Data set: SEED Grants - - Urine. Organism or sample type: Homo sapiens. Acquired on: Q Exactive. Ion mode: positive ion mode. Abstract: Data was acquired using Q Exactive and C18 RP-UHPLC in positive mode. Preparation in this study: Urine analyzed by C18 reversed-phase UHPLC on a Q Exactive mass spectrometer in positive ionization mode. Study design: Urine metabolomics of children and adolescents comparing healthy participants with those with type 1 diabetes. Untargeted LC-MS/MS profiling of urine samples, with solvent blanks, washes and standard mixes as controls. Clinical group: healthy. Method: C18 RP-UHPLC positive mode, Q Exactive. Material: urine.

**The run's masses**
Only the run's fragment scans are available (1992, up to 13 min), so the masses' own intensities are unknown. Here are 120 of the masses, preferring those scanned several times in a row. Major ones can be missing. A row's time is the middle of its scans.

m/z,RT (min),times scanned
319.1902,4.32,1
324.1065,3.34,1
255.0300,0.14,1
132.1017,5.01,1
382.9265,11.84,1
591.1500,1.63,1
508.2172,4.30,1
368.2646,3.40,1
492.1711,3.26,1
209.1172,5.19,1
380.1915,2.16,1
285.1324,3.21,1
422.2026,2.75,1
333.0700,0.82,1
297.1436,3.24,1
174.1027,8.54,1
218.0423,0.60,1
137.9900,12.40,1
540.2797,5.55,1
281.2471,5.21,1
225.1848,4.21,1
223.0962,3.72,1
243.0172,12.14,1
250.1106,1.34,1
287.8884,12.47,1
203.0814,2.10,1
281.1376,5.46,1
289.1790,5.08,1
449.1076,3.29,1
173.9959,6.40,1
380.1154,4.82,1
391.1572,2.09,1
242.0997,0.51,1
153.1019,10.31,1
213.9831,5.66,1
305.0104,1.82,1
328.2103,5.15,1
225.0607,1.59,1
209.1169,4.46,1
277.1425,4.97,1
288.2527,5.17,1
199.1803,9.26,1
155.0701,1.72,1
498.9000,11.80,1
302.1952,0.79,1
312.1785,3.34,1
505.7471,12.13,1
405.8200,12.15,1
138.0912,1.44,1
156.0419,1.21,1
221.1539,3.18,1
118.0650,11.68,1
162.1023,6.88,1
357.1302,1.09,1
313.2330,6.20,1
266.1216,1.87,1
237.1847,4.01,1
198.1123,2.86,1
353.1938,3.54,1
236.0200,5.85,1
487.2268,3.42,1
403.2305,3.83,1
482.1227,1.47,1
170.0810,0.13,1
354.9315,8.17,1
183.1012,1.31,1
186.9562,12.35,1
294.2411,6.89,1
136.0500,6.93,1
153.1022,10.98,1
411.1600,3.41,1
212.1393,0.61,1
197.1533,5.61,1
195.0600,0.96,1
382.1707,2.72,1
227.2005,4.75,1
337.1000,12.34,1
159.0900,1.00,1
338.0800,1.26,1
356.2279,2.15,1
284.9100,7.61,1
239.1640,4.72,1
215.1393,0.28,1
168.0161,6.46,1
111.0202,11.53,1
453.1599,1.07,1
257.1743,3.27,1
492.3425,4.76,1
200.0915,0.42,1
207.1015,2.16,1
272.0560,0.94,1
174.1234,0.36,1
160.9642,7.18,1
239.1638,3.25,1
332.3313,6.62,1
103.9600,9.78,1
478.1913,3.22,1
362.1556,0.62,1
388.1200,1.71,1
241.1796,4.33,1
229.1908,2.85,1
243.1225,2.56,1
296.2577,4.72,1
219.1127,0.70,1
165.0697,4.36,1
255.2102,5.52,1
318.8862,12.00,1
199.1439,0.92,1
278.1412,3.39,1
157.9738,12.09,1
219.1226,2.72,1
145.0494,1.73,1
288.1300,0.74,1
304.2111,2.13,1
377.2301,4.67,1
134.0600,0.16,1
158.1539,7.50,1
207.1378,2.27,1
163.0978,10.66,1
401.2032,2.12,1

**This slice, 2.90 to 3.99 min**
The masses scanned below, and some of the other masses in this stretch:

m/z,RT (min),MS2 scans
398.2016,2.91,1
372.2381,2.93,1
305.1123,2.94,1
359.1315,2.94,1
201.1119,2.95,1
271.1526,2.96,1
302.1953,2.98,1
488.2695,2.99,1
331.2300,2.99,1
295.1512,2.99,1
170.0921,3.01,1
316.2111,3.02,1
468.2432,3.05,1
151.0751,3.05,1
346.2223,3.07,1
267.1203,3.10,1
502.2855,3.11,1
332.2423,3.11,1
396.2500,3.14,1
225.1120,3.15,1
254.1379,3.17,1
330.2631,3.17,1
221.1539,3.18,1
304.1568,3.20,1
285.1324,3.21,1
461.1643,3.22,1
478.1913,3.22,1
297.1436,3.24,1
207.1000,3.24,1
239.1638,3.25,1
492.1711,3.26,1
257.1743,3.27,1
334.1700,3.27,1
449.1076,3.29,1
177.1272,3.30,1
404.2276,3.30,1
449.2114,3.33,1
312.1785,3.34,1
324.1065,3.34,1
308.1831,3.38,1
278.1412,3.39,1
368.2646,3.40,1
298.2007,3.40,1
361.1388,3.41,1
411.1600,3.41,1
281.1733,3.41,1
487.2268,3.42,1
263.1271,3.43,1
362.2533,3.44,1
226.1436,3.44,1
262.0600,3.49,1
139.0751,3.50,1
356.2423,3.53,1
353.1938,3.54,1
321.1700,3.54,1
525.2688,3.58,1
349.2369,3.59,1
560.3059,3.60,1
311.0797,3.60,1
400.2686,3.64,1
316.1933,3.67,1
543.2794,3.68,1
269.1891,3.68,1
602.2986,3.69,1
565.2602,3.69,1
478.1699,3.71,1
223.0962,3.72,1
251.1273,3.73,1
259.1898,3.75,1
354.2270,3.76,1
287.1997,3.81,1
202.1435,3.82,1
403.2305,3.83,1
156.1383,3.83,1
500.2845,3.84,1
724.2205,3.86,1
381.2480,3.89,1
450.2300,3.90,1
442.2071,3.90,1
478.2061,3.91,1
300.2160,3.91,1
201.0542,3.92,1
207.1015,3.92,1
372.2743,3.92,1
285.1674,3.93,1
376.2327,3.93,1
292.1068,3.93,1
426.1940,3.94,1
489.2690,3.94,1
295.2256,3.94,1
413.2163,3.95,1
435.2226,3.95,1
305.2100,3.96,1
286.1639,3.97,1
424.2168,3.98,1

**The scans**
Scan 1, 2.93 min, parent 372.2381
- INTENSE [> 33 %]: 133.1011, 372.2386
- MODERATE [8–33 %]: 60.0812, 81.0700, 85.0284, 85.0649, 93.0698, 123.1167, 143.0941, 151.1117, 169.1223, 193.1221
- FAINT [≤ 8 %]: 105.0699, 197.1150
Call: Likely formula C19H33NO6 ([M+H]+, ion C19H34NO6+). A better scan would help confirm this.
Peak assignments:
372.2386: C19H34NO6+ precursor
193.1221: C12H17O2+
169.1223: C10H17O2+
151.1117: C10H15O+
133.1011: C10H13+
123.1167: C9H15+
105.0699: C8H9+
93.0698: C7H9+
85.0649: C5H9O+
85.0284: C4H5O2+
81.0700: C6H9+
60.0812: C3H10N+

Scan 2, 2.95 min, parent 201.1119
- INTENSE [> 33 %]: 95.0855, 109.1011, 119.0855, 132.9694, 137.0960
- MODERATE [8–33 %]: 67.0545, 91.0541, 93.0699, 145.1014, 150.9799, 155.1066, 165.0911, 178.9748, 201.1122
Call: The ion is C10H17O4+.
Peak assignments:
201.1122: C10H17O4+ precursor
165.0911: C10H13O2+ (loss of 2 H2O)
155.1066: C9H15O2+ (loss of CH2O2)
137.0960: C9H13O+ (loss of CH2O2 + H2O)
119.0855: C9H11+
109.1011: C8H13+ (loss of C2H4O4)
95.0855: C7H11+
93.0699: C7H9+
91.0541: C7H7+
67.0545: C5H7+

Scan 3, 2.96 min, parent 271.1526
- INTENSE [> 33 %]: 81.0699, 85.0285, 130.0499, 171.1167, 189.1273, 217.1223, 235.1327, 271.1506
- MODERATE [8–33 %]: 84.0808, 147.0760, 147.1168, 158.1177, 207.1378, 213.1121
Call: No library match. Formula: undetermined. Neutral losses: 2 H2O to 235.1327, 3 H2O to 217.1223, CH2O2 + H2O to 207.1378. Fragments with one fitting formula: 171.1167 C13H15+, 147.1168 C11H15+, 85.0285 C4H5O2+, 84.0808 C5H10N+, 81.0699 C6H9+.

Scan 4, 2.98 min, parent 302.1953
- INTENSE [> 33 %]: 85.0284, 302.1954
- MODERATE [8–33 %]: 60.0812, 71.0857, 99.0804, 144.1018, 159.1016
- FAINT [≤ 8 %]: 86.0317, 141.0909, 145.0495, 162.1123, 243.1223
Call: Fragments are those of a acylcarnitine. Mass fits CAR 8:1;O, C15H27NO5, as [M+H]+. The places of the oxygens and of any double bond are not determined.
Peak assignments:
302.1954: C15H28NO5+ precursor
243.1223: C12H19O5+ (loss of C3H9N)
162.1123: C7H16NO3+
159.1016: C8H15O3+
145.0495: C6H9O4+
144.1018: C7H14NO2+
141.0909: C8H13O2+
99.0804: C6H11O+
85.0284: C4H5O2+
71.0857: C5H11+
60.0812: C3H10N+

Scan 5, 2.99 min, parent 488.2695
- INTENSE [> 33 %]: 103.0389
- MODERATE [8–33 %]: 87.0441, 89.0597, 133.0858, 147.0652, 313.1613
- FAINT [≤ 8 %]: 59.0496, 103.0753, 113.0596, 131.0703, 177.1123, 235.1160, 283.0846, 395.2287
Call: Likely formula C20H38O12 ([M+NH4]+, ion C20H42NO12+). Likely class: Carboxylic acids and derivatives.
Structure candidates for C20H38O12 [M+NH4]+, most likely first:
COC(=O)CCOCCOCCOCCOCCOCCOCCOCCOCC(=O)O (25%)
CC(=O)OCCOCCOCCOCCOCCOCCOCCOCCOCC(=O)O (17%)
O=CCOCCOCCOCCOCCOCCOCCOCCOCCOCC(=O)O (in silico) (3%)
not listed (55%)
Peak assignments:
395.2287: C18H35O9+ (loss of C2H7NO3)
177.1123: C8H17O4+
147.0652: C6H11O4+
133.0858: C6H13O3+
131.0703: C6H11O3+
113.0596: C6H9O2+
103.0753: C5H11O2+
103.0389: C4H7O3+
89.0597: C4H9O2+
87.0441: C4H7O2+

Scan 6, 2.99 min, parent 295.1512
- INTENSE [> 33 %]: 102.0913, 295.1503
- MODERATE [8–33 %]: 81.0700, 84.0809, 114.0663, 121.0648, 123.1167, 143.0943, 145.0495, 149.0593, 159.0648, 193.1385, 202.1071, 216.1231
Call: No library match. Formula: undetermined. Fragments with one fitting formula: 145.0495 C6H9O4+, 123.1167 C9H15+, 114.0663 C4H8N3O+, 102.0913 C5H12NO+, 84.0809 C5H10N+, 81.0700 C6H9+.

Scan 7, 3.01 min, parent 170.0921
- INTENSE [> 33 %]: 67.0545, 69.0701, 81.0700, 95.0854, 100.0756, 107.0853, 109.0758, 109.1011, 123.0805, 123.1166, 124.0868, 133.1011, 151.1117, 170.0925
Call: Likely formula C7H11N3O2 ([M+H]+, ion C7H12N3O2+).
Structure candidates for C7H11N3O2 [M+H]+, most likely first:
3-methylhistidine, Cn1cncc1CC(N)C(=O)O (14%)
1-Methyl-L-histidine, Cn1cnc(CC(N)C(=O)O)c1 (7%)
not listed (79%)
Peak assignments:
170.0925: C7H12N3O2+ precursor
124.0868: C6H10N3+ (loss of CH2O2)
109.0758: C6H9N2+ (loss of CH3NO2)
100.0756: C5H10NO+ (loss of C2H2N2O)
81.0700: C6H9+ (loss of CH3N3O2)
69.0701: C5H9+
67.0545: C5H7+

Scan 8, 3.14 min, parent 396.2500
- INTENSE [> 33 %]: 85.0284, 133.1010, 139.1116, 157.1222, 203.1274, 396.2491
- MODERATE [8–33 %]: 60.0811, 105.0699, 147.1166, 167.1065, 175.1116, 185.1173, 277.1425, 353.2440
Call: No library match. Tentative formulas, best first: C20H34N3O5+, score 0.73; C18H39NO6P+, score 0.11. The first would be C20H33N3O5 as [M+H]+. Under C20H34N3O5+: assigned product ions: 353.2440 C19H33N2O4+, 277.1425 C16H21O4+, 203.1274 C10H19O4+, 185.1173 C10H17O3+, 175.1116 C12H15O+, 167.1065 C10H15O2+, 157.1222 C9H17O2+, 147.1166 C11H15+, 139.1116 C9H15O+, 133.1010 C10H13+, 105.0699 C8H9+, 85.0284 C4H5O2+, 60.0811 C3H10N+. Neutral losses: HNCO to 353.2440.

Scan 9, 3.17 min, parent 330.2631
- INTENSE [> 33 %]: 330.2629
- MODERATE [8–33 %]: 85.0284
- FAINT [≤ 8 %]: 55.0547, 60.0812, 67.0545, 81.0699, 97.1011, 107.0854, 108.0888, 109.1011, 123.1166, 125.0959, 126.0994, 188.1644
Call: Best ion formula, uncertain: C18H36NO4+.
Peak assignments:
330.2629: C18H36NO4+ precursor
188.1644: C10H22NO2+
125.0959: C8H13O+
123.1166: C9H15+
109.1011: C8H13+
107.0854: C8H11+
97.1011: C7H13+
85.0284: C4H5O2+
81.0699: C6H9+
67.0545: C5H7+
60.0812: C3H10N+
55.0547: C4H7+

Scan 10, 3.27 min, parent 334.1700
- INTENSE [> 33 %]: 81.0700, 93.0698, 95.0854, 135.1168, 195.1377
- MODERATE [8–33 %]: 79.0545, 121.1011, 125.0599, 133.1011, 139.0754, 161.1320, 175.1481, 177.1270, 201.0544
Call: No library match. Formula: undetermined. Fragments with one fitting formula: 135.1168 C10H15+, 133.1011 C10H13+, 125.0599 C7H9O2+, 121.1011 C9H13+, 95.0854 C7H11+, 93.0698 C7H9+, 81.0700 C6H9+, 79.0545 C6H7+.

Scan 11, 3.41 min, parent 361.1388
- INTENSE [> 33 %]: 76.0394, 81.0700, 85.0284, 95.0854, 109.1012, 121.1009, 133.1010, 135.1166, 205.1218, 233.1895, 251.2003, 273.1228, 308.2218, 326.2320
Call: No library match. Tentative formulas, best first: C18H21N2O6+, score 0.41. Fragments with one fitting formula: 135.1166 C10H15+, 133.1010 C10H13+, 121.1009 C9H13+, 109.1012 C8H13+, 95.0854 C7H11+, 85.0284 C4H5O2+, 81.0700 C6H9+, 76.0394 C2H6NO2+.

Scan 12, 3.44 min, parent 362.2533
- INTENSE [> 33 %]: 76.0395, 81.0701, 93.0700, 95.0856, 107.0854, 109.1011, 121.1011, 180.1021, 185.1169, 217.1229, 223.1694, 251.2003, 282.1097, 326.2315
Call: Likely formula C18H35NO6 ([M+H]+, ion C18H36NO6+).
Structure candidates for C18H35NO6 [M+H]+, most likely first:
O=C(O)CNC(=O)CCCCCCCC(O)C(O)CCCCCCO (in silico) (15%)
not listed (85%)
Peak assignments:
326.2315: C18H32NO4+ (loss of 2 H2O)
251.2003: C16H27O2+
185.1169: C10H17O3+
180.1021: C10H14NO2+
121.1011: C9H13+
109.1011: C8H13+
107.0854: C8H11+
95.0856: C7H11+
93.0700: C7H9+
81.0701: C6H9+
76.0395: C2H6NO2+

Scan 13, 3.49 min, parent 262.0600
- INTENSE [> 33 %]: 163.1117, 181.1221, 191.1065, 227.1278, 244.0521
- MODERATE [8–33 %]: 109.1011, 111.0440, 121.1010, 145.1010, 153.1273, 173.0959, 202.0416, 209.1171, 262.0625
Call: Best ion formula, uncertain: C14H13ClNO2+. Some main peaks are unassigned, so the spectrum may be mixed.

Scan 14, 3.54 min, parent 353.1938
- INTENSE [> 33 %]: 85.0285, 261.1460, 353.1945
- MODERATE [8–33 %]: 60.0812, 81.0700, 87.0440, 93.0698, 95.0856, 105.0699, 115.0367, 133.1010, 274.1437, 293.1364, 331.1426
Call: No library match. Formula: undetermined. Fragments with one fitting formula: 133.1010 C10H13+, 105.0699 C8H9+, 95.0856 C7H11+, 93.0698 C7H9+, 87.0440 C4H7O2+, 85.0285 C4H5O2+, 81.0700 C6H9+, 60.0812 C3H10N+.

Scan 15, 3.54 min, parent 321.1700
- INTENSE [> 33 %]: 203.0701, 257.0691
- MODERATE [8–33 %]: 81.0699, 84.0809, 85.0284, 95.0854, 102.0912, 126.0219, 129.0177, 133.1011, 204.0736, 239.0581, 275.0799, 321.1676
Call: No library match. Formula: undetermined. Fragments with one fitting formula: 133.1011 C10H13+, 102.0912 C5H12NO+, 95.0854 C7H11+, 85.0284 C4H5O2+, 84.0809 C5H10N+, 81.0699 C6H9+.

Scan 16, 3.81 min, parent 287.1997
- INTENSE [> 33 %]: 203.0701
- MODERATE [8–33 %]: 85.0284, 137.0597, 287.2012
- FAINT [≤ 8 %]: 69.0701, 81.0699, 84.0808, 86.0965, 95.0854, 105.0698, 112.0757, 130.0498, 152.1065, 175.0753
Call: Best ion formula, uncertain: C19H27O2+. Some main peaks are unassigned, so the spectrum may be mixed.

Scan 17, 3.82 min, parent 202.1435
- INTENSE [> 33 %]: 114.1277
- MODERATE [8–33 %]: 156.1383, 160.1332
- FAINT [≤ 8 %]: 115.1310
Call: [M+H]+ of C10H19NO3, probably N-Acetylaminooctanoic acid, CCCCCCC(NC(C)=O)C(=O)O. Likely class: Carboxylic acids and derivatives.
Structure candidates for C10H19NO3 [M+H]+, most likely first:
N-Acetylaminooctanoic acid, CCCCCCC(NC(C)=O)C(=O)O (73%)
not listed (27%)
Peak assignments:
160.1332: C8H18NO2+ (loss of C2H2O)
156.1383: C9H18NO+ (loss of CH2O2)
114.1277: C7H16N+ (loss of C3H4O3)

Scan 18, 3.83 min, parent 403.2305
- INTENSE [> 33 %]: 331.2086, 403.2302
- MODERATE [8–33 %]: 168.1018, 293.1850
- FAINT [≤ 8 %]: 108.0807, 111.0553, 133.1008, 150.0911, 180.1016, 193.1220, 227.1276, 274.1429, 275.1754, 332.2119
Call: Likely formula C18H36O8 ([M+Na]+, ion C18H36NaO8+). Likely class: Organooxygen compounds. Another ion of the same compound would help confirm this.
Peak assignments:
403.2302: C18H36NaO8+ precursor
331.2086: C15H32NaO6+ (loss of C3H4O2)
193.1220: C12H17O2+
133.1008: C10H13+

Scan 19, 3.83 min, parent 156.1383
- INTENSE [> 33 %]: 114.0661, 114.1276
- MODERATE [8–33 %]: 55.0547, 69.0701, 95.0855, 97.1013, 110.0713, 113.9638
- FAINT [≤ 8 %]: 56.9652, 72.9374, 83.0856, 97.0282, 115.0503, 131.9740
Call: Best ion formula, uncertain: C9H18NO+. May be an in-source fragment.

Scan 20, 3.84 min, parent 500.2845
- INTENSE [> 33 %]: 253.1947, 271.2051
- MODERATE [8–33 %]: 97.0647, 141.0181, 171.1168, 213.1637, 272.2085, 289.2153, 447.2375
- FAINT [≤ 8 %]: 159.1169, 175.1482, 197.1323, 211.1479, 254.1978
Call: [M+NH4]+ of C25H38O9; a weak lead is 11-beta-hydroxyandrosterone-3-glucuronide, CC12CC(O)C3C(CCC4CC(OC5OC(C(=O)O)C(O)C(O)C5O)CCC43C)C1CCC2=O or something close to it. Likely class: Steroids and steroid derivatives.
Structure candidates for C25H38O9 [M+NH4]+, most likely first:
11-beta-hydroxyandrosterone-3-glucuronide, CC12CC(O)C3C(CCC4CC(OC5OC(C(=O)O)C(O)C(O)C5O)CCC43C)C1CCC2=O (41%)
CC12CCC3C(CCC4CC(OC5OC(C(=O)O)C(O)C(O)C5O)CC(O)C43C)C1CCC2=O (7%)
not listed (52%)
Peak assignments:
447.2375: C25H35O7+ (loss of 2 H2O + NH3)
289.2153: C19H29O2+
271.2051: C19H27O+
253.1947: C19H25+
213.1637: C16H21+
211.1479: C16H19+
197.1323: C15H17+
175.1482: C13H19+
171.1168: C13H15+
159.1169: C12H15+
141.0181: C6H5O4+
97.0647: C6H9O+

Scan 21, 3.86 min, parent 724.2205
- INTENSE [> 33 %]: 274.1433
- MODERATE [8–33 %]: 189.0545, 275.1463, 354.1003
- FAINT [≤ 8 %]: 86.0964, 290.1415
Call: Likely formula C16H19NO6S ([2M+NH4]+, ion C32H42N3O12S2+). Another ion of the same compound would help confirm this.
Peak assignments:
354.1003: C16H20NO6S+
274.1433: C16H20NO3+
189.0545: C11H9O3+

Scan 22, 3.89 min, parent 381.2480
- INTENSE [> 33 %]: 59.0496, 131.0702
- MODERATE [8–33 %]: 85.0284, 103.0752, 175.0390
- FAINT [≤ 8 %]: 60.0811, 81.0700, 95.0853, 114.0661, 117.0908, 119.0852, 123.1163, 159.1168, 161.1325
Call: Appears at about the same time as scan 18, and together they fit one molecule, C18H36O8, as [M+Na]+ there and [M+H]+ here. That would make the ion C18H37O8+.
Structure candidates for C18H36O8 [M+H]+, most likely first:
CC(O)COC(C)COC(C)COC(C)COC(C)COC(C)C(=O)O (in silico) (18%)
CC(O)COC(C)COC(C)COC(C)C(=O)OC(C)COC(C)CO (5%)
CC(O)COC(C)COC(C)COC(C)COC(C)COCCC(=O)O (3%)
not listed (74%)
Peak assignments:
161.1325: C12H17+
131.0702: C6H11O3+
119.0852: C9H11+
117.0908: C6H13O2+
103.0752: C5H11O2+
95.0853: C7H11+
85.0284: C4H5O2+
81.0700: C6H9+
59.0496: C3H7O+

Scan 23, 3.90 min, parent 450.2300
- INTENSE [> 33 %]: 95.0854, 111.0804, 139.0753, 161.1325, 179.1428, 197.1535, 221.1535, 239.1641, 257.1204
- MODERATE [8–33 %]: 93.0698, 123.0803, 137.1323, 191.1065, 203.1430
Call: Likely formula C20H32O10 ([M+NH4]+, ion C20H36NO10+).
Peak assignments:
239.1641: C14H23O3+
221.1535: C14H21O2+
203.1430: C14H19O+
197.1535: C12H21O2+
191.1065: C12H15O2+
179.1428: C12H19O+
161.1325: C12H17+
139.0753: C8H11O2+
137.1323: C10H17+
123.0803: C8H11O+
111.0804: C7H11O+
95.0854: C7H11+
93.0698: C7H9+

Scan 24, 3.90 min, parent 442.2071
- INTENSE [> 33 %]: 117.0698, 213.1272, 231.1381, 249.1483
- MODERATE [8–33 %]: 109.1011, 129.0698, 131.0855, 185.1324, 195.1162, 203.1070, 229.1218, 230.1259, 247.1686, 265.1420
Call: Likely formula C21H28O9 ([M+NH4]+, ion C21H32NO9+).
Peak assignments:
249.1483: C15H21O3+
247.1686: C16H23O2+
231.1381: C15H19O2+
229.1218: C15H17O2+
213.1272: C15H17O+
203.1070: C13H15O2+
195.1162: C15H15+
185.1324: C14H17+
131.0855: C10H11+
129.0698: C10H9+
117.0698: C9H9+
109.1011: C8H13+

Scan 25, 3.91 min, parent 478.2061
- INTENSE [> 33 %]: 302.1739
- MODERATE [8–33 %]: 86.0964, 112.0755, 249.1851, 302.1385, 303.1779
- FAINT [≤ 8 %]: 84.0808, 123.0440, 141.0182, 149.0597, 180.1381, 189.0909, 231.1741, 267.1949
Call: Likely formula C24H31NO9 ([M+H]+, ion C24H32NO9+).
Peak assignments:
302.1739: C18H24NO3+
302.1385: C17H20NO4+
267.1949: C16H27O3+
249.1851: C16H25O2+
231.1741: C16H23O+
189.0909: C12H13O2+
180.1381: C11H18NO+
149.0597: C9H9O2+
141.0182: C6H5O4+
123.0440: C7H7O2+
112.0755: C6H10NO+
86.0964: C5H12N+
84.0808: C5H10N+

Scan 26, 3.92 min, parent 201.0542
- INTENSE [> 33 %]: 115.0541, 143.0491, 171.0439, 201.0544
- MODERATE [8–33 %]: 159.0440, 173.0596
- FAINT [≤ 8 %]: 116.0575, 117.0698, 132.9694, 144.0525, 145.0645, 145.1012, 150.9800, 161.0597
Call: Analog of 1-hydroxy-2-naphthoic acid (O=C(O)c1ccc2ccccc2c1O); mass difference +12.0000, +C. That gives C12H8O3 ([M+H]+). The link is tentative.
Peak assignments:
201.0544: C12H9O3+ precursor
173.0596: C11H9O2+ (loss of CO)
171.0439: C11H7O2+ (loss of CH2O)
143.0491: C10H7O+ (loss of C2H2O2)
117.0698: C9H9+ (loss of C3O3)
115.0541: C9H7+ (loss of C3H2O3)

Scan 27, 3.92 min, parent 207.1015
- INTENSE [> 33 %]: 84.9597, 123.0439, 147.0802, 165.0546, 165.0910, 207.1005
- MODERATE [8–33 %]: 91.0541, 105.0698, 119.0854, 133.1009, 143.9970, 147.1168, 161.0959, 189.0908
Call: The ion is C12H15O3+.
Peak assignments:
207.1005: C12H15O3+ precursor
189.0908: C12H13O2+ (loss of H2O)
165.0910: C10H13O2+ (loss of C2H2O)
165.0546: C9H9O3+ (loss of C3H6)
161.0959: C11H13O+ (loss of CH2O2)
147.0802: C10H11O+ (loss of C2H4O2)
133.1009: C10H13+ (loss of C2H2O3)
123.0439: C7H7O2+ (loss of C5H8O)
119.0854: C9H11+ (loss of C3H4O3)
105.0698: C8H9+
91.0541: C7H7+

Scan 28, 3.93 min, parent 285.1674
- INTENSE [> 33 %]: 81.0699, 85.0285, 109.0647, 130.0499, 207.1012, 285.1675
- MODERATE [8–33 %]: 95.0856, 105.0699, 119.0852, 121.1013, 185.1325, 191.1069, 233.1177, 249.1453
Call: Best ion formula, uncertain: C15H25O5+.
Peak assignments:
285.1675: C15H25O5+ precursor
233.1177: C14H17O3+
207.1012: C12H15O3+
191.1069: C12H15O2+
185.1325: C14H17+
121.1013: C9H13+
119.0852: C9H11+
109.0647: C7H9O+
105.0699: C8H9+
95.0856: C7H11+
85.0285: C4H5O2+
81.0699: C6H9+

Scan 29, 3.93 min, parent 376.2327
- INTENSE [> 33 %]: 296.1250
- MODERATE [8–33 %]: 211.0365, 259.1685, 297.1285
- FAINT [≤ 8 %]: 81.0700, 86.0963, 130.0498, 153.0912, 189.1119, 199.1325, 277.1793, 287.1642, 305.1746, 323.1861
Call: The ion is C18H34NO7+. A better scan would help confirm this. Some main peaks are unassigned, so the spectrum may be mixed.

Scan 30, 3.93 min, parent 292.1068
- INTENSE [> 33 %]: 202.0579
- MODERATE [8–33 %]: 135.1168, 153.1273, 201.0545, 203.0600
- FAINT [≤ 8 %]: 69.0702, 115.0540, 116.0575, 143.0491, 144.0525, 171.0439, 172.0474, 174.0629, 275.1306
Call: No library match. Formula: undetermined.

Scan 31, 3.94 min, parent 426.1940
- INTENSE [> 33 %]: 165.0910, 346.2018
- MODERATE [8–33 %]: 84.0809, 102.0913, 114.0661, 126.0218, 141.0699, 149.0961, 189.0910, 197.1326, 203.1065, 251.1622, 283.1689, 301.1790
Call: Likely formula C21H31NO6S ([M+H]+, ion C21H32NO6S+).
Peak assignments:
346.2018: C20H28NO4+ (loss of CH4O2S)
301.1790: C19H25O3+
283.1689: C19H23O2+
203.1065: C13H15O2+
197.1326: C15H17+
189.0910: C12H13O2+
165.0910: C10H13O2+
149.0961: C10H13O+
141.0699: C11H9+
126.0218: C2H8NO3S+
102.0913: C5H12NO+
84.0809: C5H10N+

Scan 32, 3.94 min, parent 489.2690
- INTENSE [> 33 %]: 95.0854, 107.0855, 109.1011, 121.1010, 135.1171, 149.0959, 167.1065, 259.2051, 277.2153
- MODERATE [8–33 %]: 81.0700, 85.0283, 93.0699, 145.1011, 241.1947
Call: Likely formula C24H40O10 ([M+H]+, ion C24H41O10+). Likely class: Fatty Acyls.
Peak assignments:
277.2153: C18H29O2+
259.2051: C18H27O+
241.1947: C18H25+
167.1065: C10H15O2+
149.0959: C10H13O+
145.1011: C11H13+
135.1171: C10H15+
121.1010: C9H13+
109.1011: C8H13+
107.0855: C8H11+
95.0854: C7H11+
93.0699: C7H9+
85.0283: C4H5O2+
81.0700: C6H9+

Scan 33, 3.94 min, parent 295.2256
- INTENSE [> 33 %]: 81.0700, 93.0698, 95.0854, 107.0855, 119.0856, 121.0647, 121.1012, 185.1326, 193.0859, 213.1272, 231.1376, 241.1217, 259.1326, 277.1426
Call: Best ion formula, uncertain: C18H31O3+.
Peak assignments:
121.1012: C9H13+
121.0647: C8H9O+
119.0856: C9H11+
107.0855: C8H11+
95.0854: C7H11+
93.0698: C7H9+
81.0700: C6H9+

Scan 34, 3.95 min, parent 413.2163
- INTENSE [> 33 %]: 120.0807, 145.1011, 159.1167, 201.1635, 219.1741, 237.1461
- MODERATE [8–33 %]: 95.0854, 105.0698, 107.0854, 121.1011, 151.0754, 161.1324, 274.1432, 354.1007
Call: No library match. Formula: undetermined. Fragments with one fitting formula: 161.1324 C12H17+, 159.1167 C12H15+, 145.1011 C11H13+, 121.1011 C9H13+, 120.0807 C8H10N+, 107.0854 C8H11+, 105.0698 C8H9+, 95.0854 C7H11+.

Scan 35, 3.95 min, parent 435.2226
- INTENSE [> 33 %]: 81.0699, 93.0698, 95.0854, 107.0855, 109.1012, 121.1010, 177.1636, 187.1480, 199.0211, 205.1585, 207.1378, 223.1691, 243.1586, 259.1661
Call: Best ion formula, uncertain: C20H35O10+. Another ion of the same compound would help confirm this.
Peak assignments:
243.1586: C13H23O4+
223.1691: C14H23O2+
207.1378: C13H19O2+
205.1585: C14H21O+
187.1480: C14H19+
177.1636: C13H21+
121.1010: C9H13+
109.1012: C8H13+
107.0855: C8H11+
95.0854: C7H11+
93.0698: C7H9+
81.0699: C6H9+

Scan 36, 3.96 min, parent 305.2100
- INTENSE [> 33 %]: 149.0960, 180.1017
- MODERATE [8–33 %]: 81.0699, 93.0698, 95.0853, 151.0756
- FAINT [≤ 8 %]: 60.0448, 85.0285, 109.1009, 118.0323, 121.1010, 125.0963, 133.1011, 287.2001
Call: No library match. Formula: undetermined. Fragments with one fitting formula: 151.0756 C9H11O2+, 149.0960 C10H13O+, 133.1011 C10H13+, 125.0963 C8H13O+, 121.1010 C9H13+, 109.1009 C8H13+, 95.0853 C7H11+, 93.0698 C7H9+, 85.0285 C4H5O2+, 81.0699 C6H9+, 60.0448 C2H6NO+.

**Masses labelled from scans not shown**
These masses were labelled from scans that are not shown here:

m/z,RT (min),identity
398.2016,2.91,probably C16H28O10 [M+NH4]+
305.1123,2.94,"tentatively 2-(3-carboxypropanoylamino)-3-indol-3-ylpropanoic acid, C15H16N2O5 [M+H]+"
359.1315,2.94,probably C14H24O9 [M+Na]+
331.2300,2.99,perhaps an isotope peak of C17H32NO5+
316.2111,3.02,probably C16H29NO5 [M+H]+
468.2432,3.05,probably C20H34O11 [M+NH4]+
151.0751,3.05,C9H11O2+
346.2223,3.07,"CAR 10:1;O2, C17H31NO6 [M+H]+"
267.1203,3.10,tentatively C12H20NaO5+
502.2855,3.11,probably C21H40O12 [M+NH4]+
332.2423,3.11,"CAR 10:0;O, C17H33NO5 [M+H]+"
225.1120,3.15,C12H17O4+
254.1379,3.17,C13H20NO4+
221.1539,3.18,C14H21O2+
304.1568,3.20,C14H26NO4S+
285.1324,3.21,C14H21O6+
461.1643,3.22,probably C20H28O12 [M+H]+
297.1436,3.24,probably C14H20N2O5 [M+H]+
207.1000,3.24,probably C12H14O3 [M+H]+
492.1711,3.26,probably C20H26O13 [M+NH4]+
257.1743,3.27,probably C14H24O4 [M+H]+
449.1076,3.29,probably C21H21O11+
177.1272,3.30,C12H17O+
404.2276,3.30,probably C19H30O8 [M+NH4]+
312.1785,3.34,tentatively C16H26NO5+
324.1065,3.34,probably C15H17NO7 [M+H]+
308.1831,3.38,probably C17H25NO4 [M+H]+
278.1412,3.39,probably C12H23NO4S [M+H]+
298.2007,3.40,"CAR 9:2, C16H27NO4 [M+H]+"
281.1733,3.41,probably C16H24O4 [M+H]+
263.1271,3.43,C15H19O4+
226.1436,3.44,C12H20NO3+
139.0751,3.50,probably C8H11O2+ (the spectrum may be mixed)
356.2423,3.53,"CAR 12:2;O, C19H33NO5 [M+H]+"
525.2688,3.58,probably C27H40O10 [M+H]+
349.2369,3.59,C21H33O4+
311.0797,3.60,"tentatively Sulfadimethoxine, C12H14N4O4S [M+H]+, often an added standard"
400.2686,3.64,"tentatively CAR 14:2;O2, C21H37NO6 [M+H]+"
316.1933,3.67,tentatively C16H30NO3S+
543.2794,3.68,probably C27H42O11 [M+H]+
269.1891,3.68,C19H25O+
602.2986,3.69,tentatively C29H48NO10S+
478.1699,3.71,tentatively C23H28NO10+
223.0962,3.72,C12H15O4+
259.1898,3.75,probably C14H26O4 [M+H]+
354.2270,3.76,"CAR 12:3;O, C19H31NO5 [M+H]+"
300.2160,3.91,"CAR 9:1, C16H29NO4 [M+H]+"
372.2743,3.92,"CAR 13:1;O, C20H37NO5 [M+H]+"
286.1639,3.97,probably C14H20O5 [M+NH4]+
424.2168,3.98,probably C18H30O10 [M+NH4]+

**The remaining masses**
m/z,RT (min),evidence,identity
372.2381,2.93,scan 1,probably C19H33NO6 [M+H]+
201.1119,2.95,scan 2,C10H17O4+
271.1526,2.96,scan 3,not assigned
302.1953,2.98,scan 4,"CAR 8:1;O, C15H27NO5 [M+H]+"
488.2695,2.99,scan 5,probably C20H38O12 [M+NH4]+
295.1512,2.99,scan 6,not assigned
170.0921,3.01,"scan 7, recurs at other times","probably C7H11N3O2 [M+H]+ (perhaps background, or a peak's tail)"
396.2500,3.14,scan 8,not assigned
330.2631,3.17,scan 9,tentatively C18H36NO4+
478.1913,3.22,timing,probably [M+NH4]+ of the molecule that gives 461.1643 (C20H28O12)
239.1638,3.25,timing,probably [M+H-H2O]+ of the molecule that gives 257.1743 (C14H24O4)
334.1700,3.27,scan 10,not assigned
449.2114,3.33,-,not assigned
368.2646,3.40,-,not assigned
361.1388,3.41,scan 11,not assigned
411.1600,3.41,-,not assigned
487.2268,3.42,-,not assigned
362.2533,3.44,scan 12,probably C18H35NO6 [M+H]+
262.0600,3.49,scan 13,tentatively C14H13ClNO2+ (the spectrum may be mixed)
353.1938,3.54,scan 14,not assigned
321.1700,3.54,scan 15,not assigned
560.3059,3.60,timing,probably [M+NH4]+ of the molecule that gives 543.2794 (C27H42O11)
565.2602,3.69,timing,probably [M+Na]+ of the molecule that gives 543.2794 (C27H42O11)
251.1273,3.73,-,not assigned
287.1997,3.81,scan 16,tentatively C19H27O2+ (the spectrum may be mixed)
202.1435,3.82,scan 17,"likely N-Acetylaminooctanoic acid, C10H19NO3 [M+H]+"
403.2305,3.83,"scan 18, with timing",probably [M+Na]+ of the molecule that gives 381.2480 (C18H36O8)
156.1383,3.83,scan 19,tentatively C9H18NO+
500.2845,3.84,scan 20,"tentatively 11-beta-hydroxyandrosterone-3-glucuronide or an isomer, C25H38O9 [M+NH4]+"
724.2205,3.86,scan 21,probably C16H19NO6S [2M+NH4]+
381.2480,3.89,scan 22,probably C18H36O8 [M+H]+
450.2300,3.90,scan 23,probably C20H32O10 [M+NH4]+
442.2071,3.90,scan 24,probably C21H28O9 [M+NH4]+
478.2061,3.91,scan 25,probably C24H31NO9 [M+H]+
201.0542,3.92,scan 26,probably C12H8O3 [M+H]+
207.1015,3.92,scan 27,C12H15O3+
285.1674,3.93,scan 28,tentatively C15H25O5+
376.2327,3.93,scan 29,probably C18H34NO7+ (the spectrum may be mixed)
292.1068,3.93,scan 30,not assigned
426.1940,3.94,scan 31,probably C21H31NO6S [M+H]+
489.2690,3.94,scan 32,probably C24H40O10 [M+H]+
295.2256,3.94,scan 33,tentatively C18H31O3+
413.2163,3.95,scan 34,not assigned
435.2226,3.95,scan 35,tentatively C20H35O10+
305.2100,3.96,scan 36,not assigned

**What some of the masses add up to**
- At 3.22 min, 2 masses probably come from one molecule, C20H28O12: 461.1643 [M+H]+ and 478.1913 [M+NH4]+.
- At 3.27 min, 2 masses probably come from one molecule, C14H24O4: 257.1743 [M+H]+ and 239.1638 [M+H-H2O]+.
- At 3.68 min, 3 masses probably come from one molecule, C27H42O11: 543.2794 [M+H]+, 565.2602 [M+Na]+ and 560.3059 [M+NH4]+.
- At 3.89 min, 2 masses probably come from one molecule, C18H36O8: 381.2480 [M+H]+ and 403.2305 [M+Na]+.